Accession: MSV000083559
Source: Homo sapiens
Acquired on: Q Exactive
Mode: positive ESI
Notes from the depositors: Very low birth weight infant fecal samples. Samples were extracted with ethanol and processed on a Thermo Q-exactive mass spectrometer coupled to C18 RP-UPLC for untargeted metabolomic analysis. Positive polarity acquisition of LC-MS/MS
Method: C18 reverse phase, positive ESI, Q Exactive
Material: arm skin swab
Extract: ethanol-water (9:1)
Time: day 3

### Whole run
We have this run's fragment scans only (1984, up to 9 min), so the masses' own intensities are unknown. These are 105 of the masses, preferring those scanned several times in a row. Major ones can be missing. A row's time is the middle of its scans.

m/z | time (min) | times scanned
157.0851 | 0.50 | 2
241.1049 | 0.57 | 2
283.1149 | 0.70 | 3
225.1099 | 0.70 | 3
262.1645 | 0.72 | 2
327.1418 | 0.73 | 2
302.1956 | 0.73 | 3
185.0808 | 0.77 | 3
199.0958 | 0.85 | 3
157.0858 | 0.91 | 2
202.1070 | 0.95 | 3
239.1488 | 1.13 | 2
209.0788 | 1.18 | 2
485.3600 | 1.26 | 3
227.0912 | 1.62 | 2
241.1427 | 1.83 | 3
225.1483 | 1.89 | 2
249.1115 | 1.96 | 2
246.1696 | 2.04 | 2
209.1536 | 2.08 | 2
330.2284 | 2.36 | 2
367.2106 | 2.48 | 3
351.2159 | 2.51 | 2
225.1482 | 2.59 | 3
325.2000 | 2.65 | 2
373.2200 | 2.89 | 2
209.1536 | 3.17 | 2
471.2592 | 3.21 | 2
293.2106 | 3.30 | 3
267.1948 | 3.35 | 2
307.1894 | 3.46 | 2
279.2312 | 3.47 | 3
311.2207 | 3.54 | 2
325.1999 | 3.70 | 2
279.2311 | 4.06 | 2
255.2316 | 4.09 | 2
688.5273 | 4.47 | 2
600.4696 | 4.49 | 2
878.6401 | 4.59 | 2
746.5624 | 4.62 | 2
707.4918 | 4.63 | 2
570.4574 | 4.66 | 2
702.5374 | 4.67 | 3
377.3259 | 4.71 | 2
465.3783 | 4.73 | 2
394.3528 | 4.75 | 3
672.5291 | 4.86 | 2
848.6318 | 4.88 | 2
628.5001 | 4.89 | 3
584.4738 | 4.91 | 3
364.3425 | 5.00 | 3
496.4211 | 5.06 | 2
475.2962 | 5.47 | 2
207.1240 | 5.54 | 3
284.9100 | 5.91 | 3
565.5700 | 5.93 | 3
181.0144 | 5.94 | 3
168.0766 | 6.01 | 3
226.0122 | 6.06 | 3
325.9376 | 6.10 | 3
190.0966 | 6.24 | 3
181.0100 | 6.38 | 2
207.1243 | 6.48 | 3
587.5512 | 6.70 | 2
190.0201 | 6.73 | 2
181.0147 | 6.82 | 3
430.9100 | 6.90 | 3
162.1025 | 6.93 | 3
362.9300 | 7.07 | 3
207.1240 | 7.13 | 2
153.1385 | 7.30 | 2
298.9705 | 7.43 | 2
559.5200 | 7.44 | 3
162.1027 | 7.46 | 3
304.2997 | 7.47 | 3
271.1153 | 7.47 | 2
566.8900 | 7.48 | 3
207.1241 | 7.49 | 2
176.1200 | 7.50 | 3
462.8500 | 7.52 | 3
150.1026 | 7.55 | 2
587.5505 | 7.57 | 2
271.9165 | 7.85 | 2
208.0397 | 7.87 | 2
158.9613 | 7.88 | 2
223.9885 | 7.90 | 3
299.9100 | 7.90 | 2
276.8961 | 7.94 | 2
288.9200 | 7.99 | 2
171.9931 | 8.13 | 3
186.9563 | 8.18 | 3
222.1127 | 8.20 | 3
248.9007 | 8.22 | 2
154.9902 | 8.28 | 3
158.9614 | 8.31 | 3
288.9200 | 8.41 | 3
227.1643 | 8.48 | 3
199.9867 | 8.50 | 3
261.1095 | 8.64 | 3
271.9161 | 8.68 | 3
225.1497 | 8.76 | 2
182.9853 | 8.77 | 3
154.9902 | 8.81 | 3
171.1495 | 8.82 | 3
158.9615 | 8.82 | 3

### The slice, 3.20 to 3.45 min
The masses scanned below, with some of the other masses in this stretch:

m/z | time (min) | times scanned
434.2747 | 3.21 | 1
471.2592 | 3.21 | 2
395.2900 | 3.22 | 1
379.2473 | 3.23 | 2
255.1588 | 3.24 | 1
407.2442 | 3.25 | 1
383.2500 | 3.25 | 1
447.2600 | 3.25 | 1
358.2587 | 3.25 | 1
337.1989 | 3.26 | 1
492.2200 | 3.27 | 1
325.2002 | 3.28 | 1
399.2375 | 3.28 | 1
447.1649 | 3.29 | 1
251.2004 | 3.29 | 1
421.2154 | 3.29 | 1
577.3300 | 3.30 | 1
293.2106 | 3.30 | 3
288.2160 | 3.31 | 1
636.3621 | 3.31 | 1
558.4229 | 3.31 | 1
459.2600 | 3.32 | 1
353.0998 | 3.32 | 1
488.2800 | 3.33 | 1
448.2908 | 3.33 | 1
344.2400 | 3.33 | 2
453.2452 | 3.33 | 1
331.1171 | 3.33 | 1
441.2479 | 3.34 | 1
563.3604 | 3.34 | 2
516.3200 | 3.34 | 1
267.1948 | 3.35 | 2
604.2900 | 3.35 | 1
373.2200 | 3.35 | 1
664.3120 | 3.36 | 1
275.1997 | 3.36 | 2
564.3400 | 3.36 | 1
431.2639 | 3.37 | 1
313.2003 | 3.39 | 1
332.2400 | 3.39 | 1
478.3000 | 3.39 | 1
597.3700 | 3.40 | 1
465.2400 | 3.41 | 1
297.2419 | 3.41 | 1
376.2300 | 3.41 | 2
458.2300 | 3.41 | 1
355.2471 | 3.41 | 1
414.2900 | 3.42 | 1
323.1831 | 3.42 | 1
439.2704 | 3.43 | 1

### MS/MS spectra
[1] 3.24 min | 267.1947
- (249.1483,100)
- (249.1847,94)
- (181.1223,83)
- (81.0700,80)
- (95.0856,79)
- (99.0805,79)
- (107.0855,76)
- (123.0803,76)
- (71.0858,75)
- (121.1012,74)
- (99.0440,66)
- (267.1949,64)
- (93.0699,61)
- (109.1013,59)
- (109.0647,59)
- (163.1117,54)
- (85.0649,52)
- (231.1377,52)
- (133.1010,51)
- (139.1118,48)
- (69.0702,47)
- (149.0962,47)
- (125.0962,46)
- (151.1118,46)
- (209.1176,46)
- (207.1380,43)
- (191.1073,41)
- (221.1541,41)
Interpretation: The ion is C16H27O3+.
Peak assignments: 267.1949 C16H27O3+ (precursor); 249.1847 C16H25O2+ (loss of H2O); 221.1541 C14H21O2+ (loss of C2H6O); 209.1176 C12H17O3+ (loss of C4H10); 207.1380 C13H19O2+ (loss of C3H8O); 181.1223 C11H17O2+ (loss of C5H10O); 163.1117 C11H15O+; 151.1118 C10H15O+; 149.0962 C10H13O+; 139.1118 C9H15O+; 133.1010 C10H13+; 121.1012 C9H13+; 109.1013 C8H13+; 109.0647 C7H9O+; 107.0855 C8H11+; 99.0805 C6H11O+; 99.0440 C5H7O2+; 95.0856 C7H11+; 93.0699 C7H9+; 85.0649 C5H9O+; 81.0700 C6H9+; 71.0858 C5H11+; 69.0702 C5H9+

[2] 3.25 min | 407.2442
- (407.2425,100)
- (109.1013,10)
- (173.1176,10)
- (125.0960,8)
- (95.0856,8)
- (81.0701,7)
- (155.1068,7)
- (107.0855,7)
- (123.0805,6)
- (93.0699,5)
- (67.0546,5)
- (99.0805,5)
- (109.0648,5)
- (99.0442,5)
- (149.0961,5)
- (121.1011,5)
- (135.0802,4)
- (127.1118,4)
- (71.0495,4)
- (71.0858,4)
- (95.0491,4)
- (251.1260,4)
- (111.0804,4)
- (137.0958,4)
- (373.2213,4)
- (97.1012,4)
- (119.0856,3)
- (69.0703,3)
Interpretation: Small ions: 173.1176 C9H17O3+, 121.1011 C9H13+, 119.0856 C9H11+, 109.1013 C8H13+, 107.0855 C8H11+, 97.1012 C7H13+, 95.0856 C7H11+, 93.0699 C7H9+, 81.0701 C6H9+, 71.0858 C5H11+, 71.0495 C4H7O+, 69.0703 C5H9+, 67.0546 C5H7+. Tentative formulas, best first: C23H35O6+ 0.30.

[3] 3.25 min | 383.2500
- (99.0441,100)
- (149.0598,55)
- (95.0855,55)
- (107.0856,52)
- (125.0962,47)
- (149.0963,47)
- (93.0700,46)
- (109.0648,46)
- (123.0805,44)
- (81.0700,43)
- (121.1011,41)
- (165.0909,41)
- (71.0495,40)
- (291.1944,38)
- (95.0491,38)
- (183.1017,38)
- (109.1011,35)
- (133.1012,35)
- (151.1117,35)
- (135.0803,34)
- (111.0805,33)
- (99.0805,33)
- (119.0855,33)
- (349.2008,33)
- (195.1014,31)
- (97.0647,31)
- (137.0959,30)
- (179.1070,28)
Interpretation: Small ions: 149.0963 C10H13O+, 133.1012 C10H13+, 121.1011 C9H13+, 119.0855 C9H11+, 109.1011 C8H13+, 107.0856 C8H11+, 95.0855 C7H11+, 93.0700 C7H9+, 81.0700 C6H9+, 71.0495 C4H7O+.

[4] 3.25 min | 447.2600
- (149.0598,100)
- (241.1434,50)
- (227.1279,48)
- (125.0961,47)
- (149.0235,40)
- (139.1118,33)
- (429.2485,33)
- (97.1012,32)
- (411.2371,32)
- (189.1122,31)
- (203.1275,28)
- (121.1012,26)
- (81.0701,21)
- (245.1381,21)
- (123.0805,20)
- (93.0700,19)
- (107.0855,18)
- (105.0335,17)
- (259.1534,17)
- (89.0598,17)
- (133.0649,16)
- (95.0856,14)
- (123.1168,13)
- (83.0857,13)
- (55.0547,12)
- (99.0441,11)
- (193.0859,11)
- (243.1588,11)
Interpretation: Best ion formula, uncertain: C22H39O9+.
Peak assignments: 429.2485 C22H37O8+ (loss of H2O); 411.2371 C22H35O7+ (loss of 2 H2O); 259.1534 C13H23O5+; 245.1381 C12H21O5+; 243.1588 C13H23O4+; 241.1434 C13H21O4+; 227.1279 C12H19O4+; 203.1275 C10H19O4+; 193.0859 C11H13O3+; 189.1122 C9H17O4+; 149.0598 C9H9O2+; 149.0235 C8H5O3+; 139.1118 C9H15O+; 133.0649 C9H9O+; 123.1168 C9H15+; 121.1012 C9H13+; 107.0855 C8H11+; 105.0335 C7H5O+; 99.0441 C5H7O2+; 97.1012 C7H13+; 95.0856 C7H11+; 93.0700 C7H9+; 89.0598 C4H9O2+; 83.0857 C6H11+; 81.0701 C6H9+; 55.0547 C4H7+

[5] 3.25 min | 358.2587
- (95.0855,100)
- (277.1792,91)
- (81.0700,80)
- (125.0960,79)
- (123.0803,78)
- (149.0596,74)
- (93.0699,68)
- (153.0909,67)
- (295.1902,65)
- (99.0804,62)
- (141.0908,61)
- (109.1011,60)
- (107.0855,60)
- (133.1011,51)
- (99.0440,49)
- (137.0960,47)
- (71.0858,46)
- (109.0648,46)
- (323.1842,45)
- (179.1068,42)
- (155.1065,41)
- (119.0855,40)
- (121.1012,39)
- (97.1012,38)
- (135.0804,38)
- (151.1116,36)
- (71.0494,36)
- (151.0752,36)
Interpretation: Likely formula C19H32O5 ([M+NH4]+, ion C19H36NO5+).
Peak assignments: 295.1902 C17H27O4+; 277.1792 C17H25O3+; 179.1068 C11H15O2+; 155.1065 C9H15O2+; 153.0909 C9H13O2+; 151.1116 C10H15O+; 151.0752 C9H11O2+; 149.0596 C9H9O2+; 141.0908 C8H13O2+; 137.0960 C9H13O+; 135.0804 C9H11O+; 133.1011 C10H13+; 121.1012 C9H13+; 119.0855 C9H11+; 109.1011 C8H13+; 109.0648 C7H9O+; 107.0855 C8H11+; 99.0804 C6H11O+; 99.0440 C5H7O2+; 97.1012 C7H13+; 95.0855 C7H11+; 93.0699 C7H9+; 81.0700 C6H9+; 71.0858 C5H11+; 71.0494 C4H7O+

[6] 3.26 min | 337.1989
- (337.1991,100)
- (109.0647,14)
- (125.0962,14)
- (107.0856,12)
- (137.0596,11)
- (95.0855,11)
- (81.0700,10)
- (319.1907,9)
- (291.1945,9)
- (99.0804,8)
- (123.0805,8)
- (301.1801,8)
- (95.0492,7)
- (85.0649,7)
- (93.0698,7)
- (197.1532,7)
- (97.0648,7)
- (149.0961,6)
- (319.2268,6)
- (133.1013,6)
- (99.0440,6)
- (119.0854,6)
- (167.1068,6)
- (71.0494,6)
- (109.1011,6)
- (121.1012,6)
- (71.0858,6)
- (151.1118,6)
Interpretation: The ion is C19H29O5+. This scan alone may not settle the call.
Peak assignments: 337.1991 C19H29O5+ (precursor); 319.1907 C19H27O4+ (loss of H2O); 301.1801 C19H25O3+ (loss of 2 H2O); 291.1945 C18H27O3+ (loss of CH2O2); 197.1532 C12H21O2+; 167.1068 C10H15O2+; 151.1118 C10H15O+; 149.0961 C10H13O+; 137.0596 C8H9O2+; 133.1013 C10H13+; 121.1012 C9H13+; 119.0854 C9H11+; 109.1011 C8H13+; 109.0647 C7H9O+; 107.0856 C8H11+; 99.0804 C6H11O+; 99.0440 C5H7O2+; 97.0648 C6H9O+; 95.0855 C7H11+; 95.0492 C6H7O+; 93.0698 C7H9+; 85.0649 C5H9O+; 81.0700 C6H9+; 71.0858 C5H11+; 71.0494 C4H7O+

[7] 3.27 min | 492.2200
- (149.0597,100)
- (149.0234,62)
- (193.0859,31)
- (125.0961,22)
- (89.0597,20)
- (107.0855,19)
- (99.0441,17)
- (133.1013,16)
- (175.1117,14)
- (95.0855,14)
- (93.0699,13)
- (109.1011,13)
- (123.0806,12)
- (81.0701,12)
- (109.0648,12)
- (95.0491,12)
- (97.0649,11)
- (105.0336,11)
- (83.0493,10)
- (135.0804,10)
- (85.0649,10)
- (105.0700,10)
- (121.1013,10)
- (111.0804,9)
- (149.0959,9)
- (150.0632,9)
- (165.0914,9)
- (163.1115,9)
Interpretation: Likely formula C25H30O9 ([M+NH4]+, ion C25H34NO9+).
Peak assignments: 193.0859 C11H13O3+; 175.1117 C12H15O+; 165.0914 C10H13O2+; 163.1115 C11H15O+; 149.0959 C10H13O+; 149.0597 C9H9O2+; 149.0234 C8H5O3+; 135.0804 C9H11O+; 133.1013 C10H13+; 121.1013 C9H13+; 111.0804 C7H11O+; 109.1011 C8H13+; 109.0648 C7H9O+; 107.0855 C8H11+; 105.0700 C8H9+; 105.0336 C7H5O+; 99.0441 C5H7O2+; 97.0649 C6H9O+; 95.0855 C7H11+; 95.0491 C6H7O+; 93.0699 C7H9+; 89.0597 C4H9O2+; 85.0649 C5H9O+; 83.0493 C5H7O+; 81.0701 C6H9+
Chance of each structure for C25H30O9 [M+NH4]+: O=C(OCCOCCOCCOCCOCCOC(=O)c1ccccc1)C(=O)c1ccccc1 25%; none of these 75%

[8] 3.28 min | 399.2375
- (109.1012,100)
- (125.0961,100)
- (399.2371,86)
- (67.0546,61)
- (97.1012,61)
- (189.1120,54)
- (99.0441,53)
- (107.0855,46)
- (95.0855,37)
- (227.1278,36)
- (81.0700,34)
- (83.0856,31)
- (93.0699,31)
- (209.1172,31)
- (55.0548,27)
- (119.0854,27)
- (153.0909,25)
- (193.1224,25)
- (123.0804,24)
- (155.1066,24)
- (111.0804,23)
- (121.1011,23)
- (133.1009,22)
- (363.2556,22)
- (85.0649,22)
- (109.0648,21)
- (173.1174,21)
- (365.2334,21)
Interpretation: Best ion formula, uncertain: C21H35O7+. This scan alone may not settle the call.
Peak assignments: 399.2371 C21H35O7+ (precursor); 227.1278 C12H19O4+; 209.1172 C12H17O3+; 193.1224 C12H17O2+; 189.1120 C9H17O4+; 173.1174 C9H17O3+; 155.1066 C9H15O2+; 153.0909 C9H13O2+; 133.1009 C10H13+; 121.1011 C9H13+; 119.0854 C9H11+; 111.0804 C7H11O+; 109.1012 C8H13+; 109.0648 C7H9O+; 107.0855 C8H11+; 99.0441 C5H7O2+; 97.1012 C7H13+; 95.0855 C7H11+; 93.0699 C7H9+; 85.0649 C5H9O+; 83.0856 C6H11+; 81.0700 C6H9+; 67.0546 C5H7+; 55.0548 C4H7+

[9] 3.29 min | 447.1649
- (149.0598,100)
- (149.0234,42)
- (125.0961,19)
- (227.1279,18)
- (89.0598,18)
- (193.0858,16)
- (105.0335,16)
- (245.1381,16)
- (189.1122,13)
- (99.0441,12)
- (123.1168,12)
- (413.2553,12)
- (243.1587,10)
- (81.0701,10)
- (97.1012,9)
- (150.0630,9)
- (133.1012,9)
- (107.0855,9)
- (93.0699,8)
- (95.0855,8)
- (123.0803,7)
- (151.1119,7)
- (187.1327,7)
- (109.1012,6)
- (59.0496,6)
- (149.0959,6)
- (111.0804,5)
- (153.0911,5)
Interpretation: Best ion formula, uncertain: C23H27O9+.
Peak assignments: 245.1381 C12H21O5+; 227.1279 C12H19O4+; 193.0858 C11H13O3+; 189.1122 C9H17O4+; 187.1327 C10H19O3+; 153.0911 C9H13O2+; 151.1119 C10H15O+; 149.0959 C10H13O+; 149.0598 C9H9O2+; 149.0234 C8H5O3+; 133.1012 C10H13+; 123.1168 C9H15+; 111.0804 C7H11O+; 109.1012 C8H13+; 107.0855 C8H11+; 105.0335 C7H5O+; 99.0441 C5H7O2+; 97.1012 C7H13+; 95.0855 C7H11+; 93.0699 C7H9+; 89.0598 C4H9O2+; 81.0701 C6H9+; 59.0496 C3H7O+
Chance of each structure for C23H26O9 [M+H]+: O=C(OCCOCCOC(=O)c1ccccc1C(=O)OCCOCCO)c1ccccc1 (in silico) 9%; O=C(OCCOCCOCCOCCOC(=O)c1ccccc1C(=O)O)c1ccccc1 (in silico) 3%; none of these 88%

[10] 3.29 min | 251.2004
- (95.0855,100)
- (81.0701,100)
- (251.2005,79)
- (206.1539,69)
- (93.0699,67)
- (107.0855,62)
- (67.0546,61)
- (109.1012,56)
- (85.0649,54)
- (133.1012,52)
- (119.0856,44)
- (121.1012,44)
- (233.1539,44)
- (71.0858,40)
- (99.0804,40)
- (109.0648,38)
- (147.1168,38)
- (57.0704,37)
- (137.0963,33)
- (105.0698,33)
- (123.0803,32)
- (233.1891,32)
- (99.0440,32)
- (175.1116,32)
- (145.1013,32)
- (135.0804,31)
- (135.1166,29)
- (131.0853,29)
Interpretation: Likely formula C16H26O2 ([M+H]+, ion C16H27O2+). This scan alone may not settle the call.
Peak assignments: 251.2005 C16H27O2+ (precursor); 233.1891 C16H25O+ (loss of H2O); 147.1168 C11H15+; 137.0963 C9H13O+; 135.1166 C10H15+; 135.0804 C9H11O+; 133.1012 C10H13+; 131.0853 C10H11+; 121.1012 C9H13+; 119.0856 C9H11+; 109.1012 C8H13+; 109.0648 C7H9O+; 107.0855 C8H11+; 105.0698 C8H9+; 99.0804 C6H11O+; 99.0440 C5H7O2+; 95.0855 C7H11+; 93.0699 C7H9+; 85.0649 C5H9O+; 81.0701 C6H9+; 71.0858 C5H11+; 67.0546 C5H7+; 57.0704 C4H9+

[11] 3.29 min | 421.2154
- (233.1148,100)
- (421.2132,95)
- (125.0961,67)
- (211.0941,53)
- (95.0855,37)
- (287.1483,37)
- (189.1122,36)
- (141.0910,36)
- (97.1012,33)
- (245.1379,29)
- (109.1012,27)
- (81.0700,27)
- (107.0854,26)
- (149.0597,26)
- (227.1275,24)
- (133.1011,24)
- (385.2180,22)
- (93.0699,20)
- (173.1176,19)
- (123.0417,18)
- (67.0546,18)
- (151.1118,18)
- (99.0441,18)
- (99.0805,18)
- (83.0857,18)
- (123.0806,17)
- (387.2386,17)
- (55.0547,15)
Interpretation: Small ions: 173.1176 C9H17O3+, 133.1011 C10H13+, 109.1012 C8H13+, 107.0854 C8H11+, 97.1012 C7H13+, 95.0855 C7H11+, 93.0699 C7H9+, 83.0857 C6H11+, 81.0700 C6H9+, 67.0546 C5H7+, 55.0547 C4H7+.

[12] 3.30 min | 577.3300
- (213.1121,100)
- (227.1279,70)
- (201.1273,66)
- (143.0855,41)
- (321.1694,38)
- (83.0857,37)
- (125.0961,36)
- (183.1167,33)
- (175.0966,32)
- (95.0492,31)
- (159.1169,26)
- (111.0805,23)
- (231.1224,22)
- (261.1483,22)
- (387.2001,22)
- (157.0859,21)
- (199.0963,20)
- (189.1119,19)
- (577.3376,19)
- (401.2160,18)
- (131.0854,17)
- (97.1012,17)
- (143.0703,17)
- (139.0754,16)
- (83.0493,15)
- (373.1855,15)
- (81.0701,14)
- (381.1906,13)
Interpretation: Small ions: 159.1169 C12H15+, 143.0855 C11H11+, 131.0854 C10H11+, 97.1012 C7H13+, 83.0857 C6H11+, 81.0701 C6H9+. Tentative formulas, best first: C31H49N2O6S+ 0.08.

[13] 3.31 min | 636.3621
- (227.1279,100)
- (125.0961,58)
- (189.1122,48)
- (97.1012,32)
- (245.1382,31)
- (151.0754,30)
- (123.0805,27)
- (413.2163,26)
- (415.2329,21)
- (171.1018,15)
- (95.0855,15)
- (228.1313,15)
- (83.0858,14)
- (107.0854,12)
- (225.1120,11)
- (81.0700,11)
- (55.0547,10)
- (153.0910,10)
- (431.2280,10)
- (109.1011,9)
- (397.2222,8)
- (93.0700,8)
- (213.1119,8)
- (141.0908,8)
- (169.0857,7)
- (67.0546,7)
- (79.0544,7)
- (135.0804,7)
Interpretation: Best ion formula, uncertain: C30H54NO13+.
Peak assignments: 431.2280 C21H35O9+; 415.2329 C21H35O8+; 413.2163 C21H33O8+; 397.2222 C21H33O7+; 245.1382 C12H21O5+; 227.1279 C12H19O4+; 225.1120 C12H17O4+; 213.1119 C11H17O4+; 189.1122 C9H17O4+; 171.1018 C9H15O3+; 169.0857 C9H13O3+; 153.0910 C9H13O2+; 151.0754 C9H11O2+; 141.0908 C8H13O2+; 135.0804 C9H11O+; 109.1011 C8H13+; 107.0854 C8H11+; 97.1012 C7H13+; 95.0855 C7H11+; 93.0700 C7H9+; 83.0858 C6H11+; 81.0700 C6H9+; 79.0544 C6H7+; 67.0546 C5H7+; 55.0547 C4H7+

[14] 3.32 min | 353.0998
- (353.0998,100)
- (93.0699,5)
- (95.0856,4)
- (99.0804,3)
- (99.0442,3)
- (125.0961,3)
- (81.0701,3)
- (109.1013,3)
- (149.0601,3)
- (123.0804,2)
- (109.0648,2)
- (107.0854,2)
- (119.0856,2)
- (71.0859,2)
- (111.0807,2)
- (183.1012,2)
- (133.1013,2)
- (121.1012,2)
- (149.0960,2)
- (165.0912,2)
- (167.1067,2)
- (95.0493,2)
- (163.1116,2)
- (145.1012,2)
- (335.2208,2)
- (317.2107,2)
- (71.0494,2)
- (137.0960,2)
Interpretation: Likely formula C18H18O6 ([M+Na]+, ion C18H18NaO6+). This scan alone may not settle the call.
Peak assignments: 353.0998 C18H18NaO6+ (precursor); 183.1012 C10H15O3+; 167.1067 C10H15O2+; 165.0912 C10H13O2+; 163.1116 C11H15O+; 149.0960 C10H13O+; 149.0601 C9H9O2+; 145.1012 C11H13+; 137.0960 C9H13O+; 133.1013 C10H13+; 121.1012 C9H13+; 119.0856 C9H11+; 111.0807 C7H11O+; 109.1013 C8H13+; 109.0648 C7H9O+; 107.0854 C8H11+; 99.0804 C6H11O+; 99.0442 C5H7O2+; 95.0856 C7H11+; 95.0493 C6H7O+; 93.0699 C7H9+; 81.0701 C6H9+; 71.0859 C5H11+; 71.0494 C4H7O+

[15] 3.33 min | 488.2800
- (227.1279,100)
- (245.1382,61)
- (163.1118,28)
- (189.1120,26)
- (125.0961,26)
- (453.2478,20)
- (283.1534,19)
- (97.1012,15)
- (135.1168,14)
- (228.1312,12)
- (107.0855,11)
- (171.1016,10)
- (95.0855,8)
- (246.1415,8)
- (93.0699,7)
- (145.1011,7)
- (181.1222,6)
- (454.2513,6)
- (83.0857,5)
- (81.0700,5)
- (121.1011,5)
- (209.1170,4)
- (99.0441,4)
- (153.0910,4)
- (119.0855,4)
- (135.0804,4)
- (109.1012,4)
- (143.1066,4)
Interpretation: Small ions: 145.1011 C11H13+, 135.1168 C10H15+, 107.0855 C8H11+, 97.1012 C7H13+, 95.0855 C7H11+, 93.0699 C7H9+, 83.0857 C6H11+, 81.0700 C6H9+.

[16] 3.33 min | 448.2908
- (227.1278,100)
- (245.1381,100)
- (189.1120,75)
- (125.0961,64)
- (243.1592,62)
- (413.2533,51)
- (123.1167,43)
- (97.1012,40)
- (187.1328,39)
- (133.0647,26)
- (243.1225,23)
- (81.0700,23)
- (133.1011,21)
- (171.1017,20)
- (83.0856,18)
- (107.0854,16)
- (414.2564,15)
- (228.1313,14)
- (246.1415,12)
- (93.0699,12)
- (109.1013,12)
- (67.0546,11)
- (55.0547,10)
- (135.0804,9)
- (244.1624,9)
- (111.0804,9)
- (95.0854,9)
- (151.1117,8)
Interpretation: Best ion formula, uncertain: C22H42NO8+.
Peak assignments: 413.2533 C22H37O7+ (loss of H2O + NH3); 245.1381 C12H21O5+; 243.1592 C13H23O4+; 243.1225 C12H19O5+; 227.1278 C12H19O4+; 189.1120 C9H17O4+; 187.1328 C10H19O3+; 171.1017 C9H15O3+; 151.1117 C10H15O+; 135.0804 C9H11O+; 133.1011 C10H13+; 133.0647 C9H9O+; 123.1167 C9H15+; 111.0804 C7H11O+; 109.1013 C8H13+; 107.0854 C8H11+; 97.1012 C7H13+; 95.0854 C7H11+; 93.0699 C7H9+; 83.0856 C6H11+; 81.0700 C6H9+; 67.0546 C5H7+; 55.0547 C4H7+

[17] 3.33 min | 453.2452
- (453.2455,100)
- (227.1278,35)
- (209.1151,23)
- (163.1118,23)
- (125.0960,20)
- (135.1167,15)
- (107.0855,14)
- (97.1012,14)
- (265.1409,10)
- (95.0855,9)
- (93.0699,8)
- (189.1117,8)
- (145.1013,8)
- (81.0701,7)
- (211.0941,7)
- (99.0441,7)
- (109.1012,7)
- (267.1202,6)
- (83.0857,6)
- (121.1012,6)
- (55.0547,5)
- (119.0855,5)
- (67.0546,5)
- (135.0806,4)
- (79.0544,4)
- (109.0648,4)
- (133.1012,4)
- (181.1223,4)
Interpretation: Best ion formula, uncertain: C24H37O8+. Another ion of the same compound would help confirm this.
Peak assignments: 453.2455 C24H37O8+ (precursor); 227.1278 C12H19O4+; 189.1117 C9H17O4+; 181.1223 C11H17O2+; 163.1118 C11H15O+; 145.1013 C11H13+; 135.1167 C10H15+; 135.0806 C9H11O+; 133.1012 C10H13+; 121.1012 C9H13+; 119.0855 C9H11+; 109.1012 C8H13+; 109.0648 C7H9O+; 107.0855 C8H11+; 99.0441 C5H7O2+; 97.1012 C7H13+; 95.0855 C7H11+; 93.0699 C7H9+; 83.0857 C6H11+; 81.0701 C6H9+; 79.0544 C6H7+; 67.0546 C5H7+; 55.0547 C4H7+

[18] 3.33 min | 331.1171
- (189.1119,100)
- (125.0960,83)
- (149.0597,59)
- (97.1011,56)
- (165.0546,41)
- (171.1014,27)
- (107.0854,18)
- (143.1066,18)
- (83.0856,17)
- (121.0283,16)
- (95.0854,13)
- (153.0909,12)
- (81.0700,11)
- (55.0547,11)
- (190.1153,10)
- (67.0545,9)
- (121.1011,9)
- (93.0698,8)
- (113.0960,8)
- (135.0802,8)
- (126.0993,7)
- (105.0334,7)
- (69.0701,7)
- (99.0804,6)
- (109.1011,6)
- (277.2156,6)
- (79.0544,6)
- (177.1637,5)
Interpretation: Elutes with scan 14, and the two masses fit one molecule, C18H18O6, as [M+Na]+ there and [M+H]+ here. That would make the ion C18H19O6+.
Peak assignments: 165.0546 C9H9O3+; 153.0909 C9H13O2+; 149.0597 C9H9O2+; 135.0802 C9H11O+; 121.1011 C9H13+; 121.0283 C7H5O2+; 113.0960 C7H13O+; 109.1011 C8H13+; 107.0854 C8H11+; 105.0334 C7H5O+; 99.0804 C6H11O+; 97.1011 C7H13+; 95.0854 C7H11+; 93.0698 C7H9+; 83.0856 C6H11+; 81.0700 C6H9+; 79.0544 C6H7+; 69.0701 C5H9+; 67.0545 C5H7+; 55.0547 C4H7+

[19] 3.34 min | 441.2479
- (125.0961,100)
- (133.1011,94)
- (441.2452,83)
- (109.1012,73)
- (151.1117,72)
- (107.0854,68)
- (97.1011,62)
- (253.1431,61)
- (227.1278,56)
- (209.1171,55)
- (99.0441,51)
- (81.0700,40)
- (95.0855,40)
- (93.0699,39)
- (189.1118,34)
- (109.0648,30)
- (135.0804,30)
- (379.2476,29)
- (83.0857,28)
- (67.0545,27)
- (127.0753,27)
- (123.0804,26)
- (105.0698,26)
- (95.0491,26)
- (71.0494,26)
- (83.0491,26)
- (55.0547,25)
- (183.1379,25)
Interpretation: Best ion formula, uncertain: C23H37O8+.
Peak assignments: 441.2452 C23H37O8+ (precursor); 379.2476 C22H35O5+ (loss of CH2O3); 253.1431 C14H21O4+; 227.1278 C12H19O4+; 209.1171 C12H17O3+; 189.1118 C9H17O4+; 183.1379 C11H19O2+; 151.1117 C10H15O+; 135.0804 C9H11O+; 133.1011 C10H13+; 127.0753 C7H11O2+; 109.1012 C8H13+; 109.0648 C7H9O+; 107.0854 C8H11+; 105.0698 C8H9+; 99.0441 C5H7O2+; 97.1011 C7H13+; 95.0855 C7H11+; 95.0491 C6H7O+; 93.0699 C7H9+; 83.0857 C6H11+; 83.0491 C5H7O+; 81.0700 C6H9+; 71.0494 C4H7O+; 67.0545 C5H7+; 55.0547 C4H7+

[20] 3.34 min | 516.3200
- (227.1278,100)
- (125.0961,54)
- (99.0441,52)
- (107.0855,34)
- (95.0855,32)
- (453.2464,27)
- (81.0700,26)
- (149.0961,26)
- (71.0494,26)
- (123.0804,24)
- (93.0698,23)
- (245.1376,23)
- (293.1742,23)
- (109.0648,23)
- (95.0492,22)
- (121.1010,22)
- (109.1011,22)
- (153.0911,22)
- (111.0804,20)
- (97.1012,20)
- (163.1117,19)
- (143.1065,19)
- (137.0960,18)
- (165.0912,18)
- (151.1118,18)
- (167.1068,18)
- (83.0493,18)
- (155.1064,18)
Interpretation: Best ion formula, uncertain: C26H46NO9+.
Peak assignments: 453.2464 C24H37O8+; 293.1742 C17H25O4+; 245.1376 C12H21O5+; 227.1278 C12H19O4+; 167.1068 C10H15O2+; 165.0912 C10H13O2+; 163.1117 C11H15O+; 155.1064 C9H15O2+; 153.0911 C9H13O2+; 151.1118 C10H15O+; 149.0961 C10H13O+; 143.1065 C8H15O2+; 137.0960 C9H13O+; 121.1010 C9H13+; 111.0804 C7H11O+; 109.1011 C8H13+; 109.0648 C7H9O+; 107.0855 C8H11+; 99.0441 C5H7O2+; 97.1012 C7H13+; 95.0855 C7H11+; 95.0492 C6H7O+; 93.0698 C7H9+; 83.0493 C5H7O+; 81.0700 C6H9+; 71.0494 C4H7O+
Chance of each structure for C26H42O9 [M+NH4]+: Pseudomonic acid D, CC(=CC(=O)OCCCCC=CCCC(=O)O)CC1OCC(CC2OC2C(C)C(C)O)C(O)C1O 43%; none of these 57%

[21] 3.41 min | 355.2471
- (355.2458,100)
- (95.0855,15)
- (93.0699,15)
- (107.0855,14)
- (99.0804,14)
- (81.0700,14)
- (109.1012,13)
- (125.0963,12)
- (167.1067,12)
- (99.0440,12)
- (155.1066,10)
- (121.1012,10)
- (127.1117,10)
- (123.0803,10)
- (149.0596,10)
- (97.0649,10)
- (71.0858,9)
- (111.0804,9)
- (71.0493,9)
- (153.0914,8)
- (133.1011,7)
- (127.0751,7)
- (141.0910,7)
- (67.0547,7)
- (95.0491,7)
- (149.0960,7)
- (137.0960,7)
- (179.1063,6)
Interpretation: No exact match. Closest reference: Sterebin A, CC(=O)C=CC1C(C)(O)C(O)C(O)C2C(C)(C)CCCC21C ([M+H]+ 311.2217), shifted by +44.0262 (+C2H4O). Formula C20H34O5, [M+H]+. The scaffold is a hypothesis.
Peak assignments: 355.2458 C20H35O5+ (precursor); 179.1063 C11H15O2+; 167.1067 C10H15O2+; 155.1066 C9H15O2+; 153.0914 C9H13O2+; 149.0960 C10H13O+; 141.0910 C8H13O2+; 137.0960 C9H13O+; 133.1011 C10H13+; 127.1117 C8H15O+; 127.0751 C7H11O2+; 121.1012 C9H13+; 111.0804 C7H11O+; 109.1012 C8H13+; 107.0855 C8H11+; 99.0804 C6H11O+; 99.0440 C5H7O2+; 97.0649 C6H9O+; 95.0855 C7H11+; 95.0491 C6H7O+; 93.0699 C7H9+; 81.0700 C6H9+; 71.0858 C5H11+; 71.0493 C4H7O+; 67.0547 C5H7+

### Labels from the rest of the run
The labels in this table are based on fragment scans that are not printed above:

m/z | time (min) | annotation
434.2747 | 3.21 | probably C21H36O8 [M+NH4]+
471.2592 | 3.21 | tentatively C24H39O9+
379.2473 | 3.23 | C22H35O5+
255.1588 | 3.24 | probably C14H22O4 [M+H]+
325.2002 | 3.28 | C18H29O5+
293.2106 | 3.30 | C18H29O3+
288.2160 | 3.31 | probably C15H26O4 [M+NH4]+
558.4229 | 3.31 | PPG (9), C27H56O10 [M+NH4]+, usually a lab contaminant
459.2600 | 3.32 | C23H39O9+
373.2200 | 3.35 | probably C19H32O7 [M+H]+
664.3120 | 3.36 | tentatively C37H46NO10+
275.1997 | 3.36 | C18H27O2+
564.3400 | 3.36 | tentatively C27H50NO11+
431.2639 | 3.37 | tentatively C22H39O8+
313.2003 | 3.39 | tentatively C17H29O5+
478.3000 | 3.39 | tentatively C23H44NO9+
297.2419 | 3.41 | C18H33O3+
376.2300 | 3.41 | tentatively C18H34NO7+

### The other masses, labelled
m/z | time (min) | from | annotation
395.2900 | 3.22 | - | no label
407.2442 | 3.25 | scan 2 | no label
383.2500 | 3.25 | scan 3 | no label
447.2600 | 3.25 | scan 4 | tentatively C22H39O9+
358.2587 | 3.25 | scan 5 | probably C19H32O5 [M+NH4]+
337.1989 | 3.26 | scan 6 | probably C19H29O5+
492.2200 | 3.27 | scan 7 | probably C25H30O9 [M+NH4]+
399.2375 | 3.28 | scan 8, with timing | probably [M+H-H2O]+ of the molecule that gives 434.2747 (C21H36O8)
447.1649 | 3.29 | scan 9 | tentatively C23H27O9+
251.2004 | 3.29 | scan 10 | probably C16H26O2 [M+H]+
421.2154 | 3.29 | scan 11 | no label
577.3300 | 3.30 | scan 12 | no label
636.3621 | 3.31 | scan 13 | tentatively C30H54NO13+
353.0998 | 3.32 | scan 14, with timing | probably [M+Na]+ of the molecule that gives 331.1171 (C18H18O6)
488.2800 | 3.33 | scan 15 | no label
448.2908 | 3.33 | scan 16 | tentatively C22H42NO8+
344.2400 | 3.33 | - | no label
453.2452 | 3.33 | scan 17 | tentatively C24H37O8+
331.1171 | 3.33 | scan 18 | probably C18H18O6 [M+H]+
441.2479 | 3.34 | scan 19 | tentatively C23H37O8+
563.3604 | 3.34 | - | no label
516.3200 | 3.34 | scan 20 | tentatively C26H46NO9+
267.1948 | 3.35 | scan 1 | C16H27O3+
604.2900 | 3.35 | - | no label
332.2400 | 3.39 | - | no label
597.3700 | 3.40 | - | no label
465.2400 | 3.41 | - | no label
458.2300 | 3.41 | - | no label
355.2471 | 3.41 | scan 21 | probably C20H34O5 [M+H]+
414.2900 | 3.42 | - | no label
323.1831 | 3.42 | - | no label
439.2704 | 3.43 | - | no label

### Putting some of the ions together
- At 3.21 min, 2 masses probably come from one molecule, C21H36O8: 434.2747 [M+NH4]+ and 399.2375 [M+H-H2O]+.
- At 3.33 min, 2 masses probably come from one molecule, C18H18O6: 331.1171 [M+H]+ and 353.0998 [M+Na]+.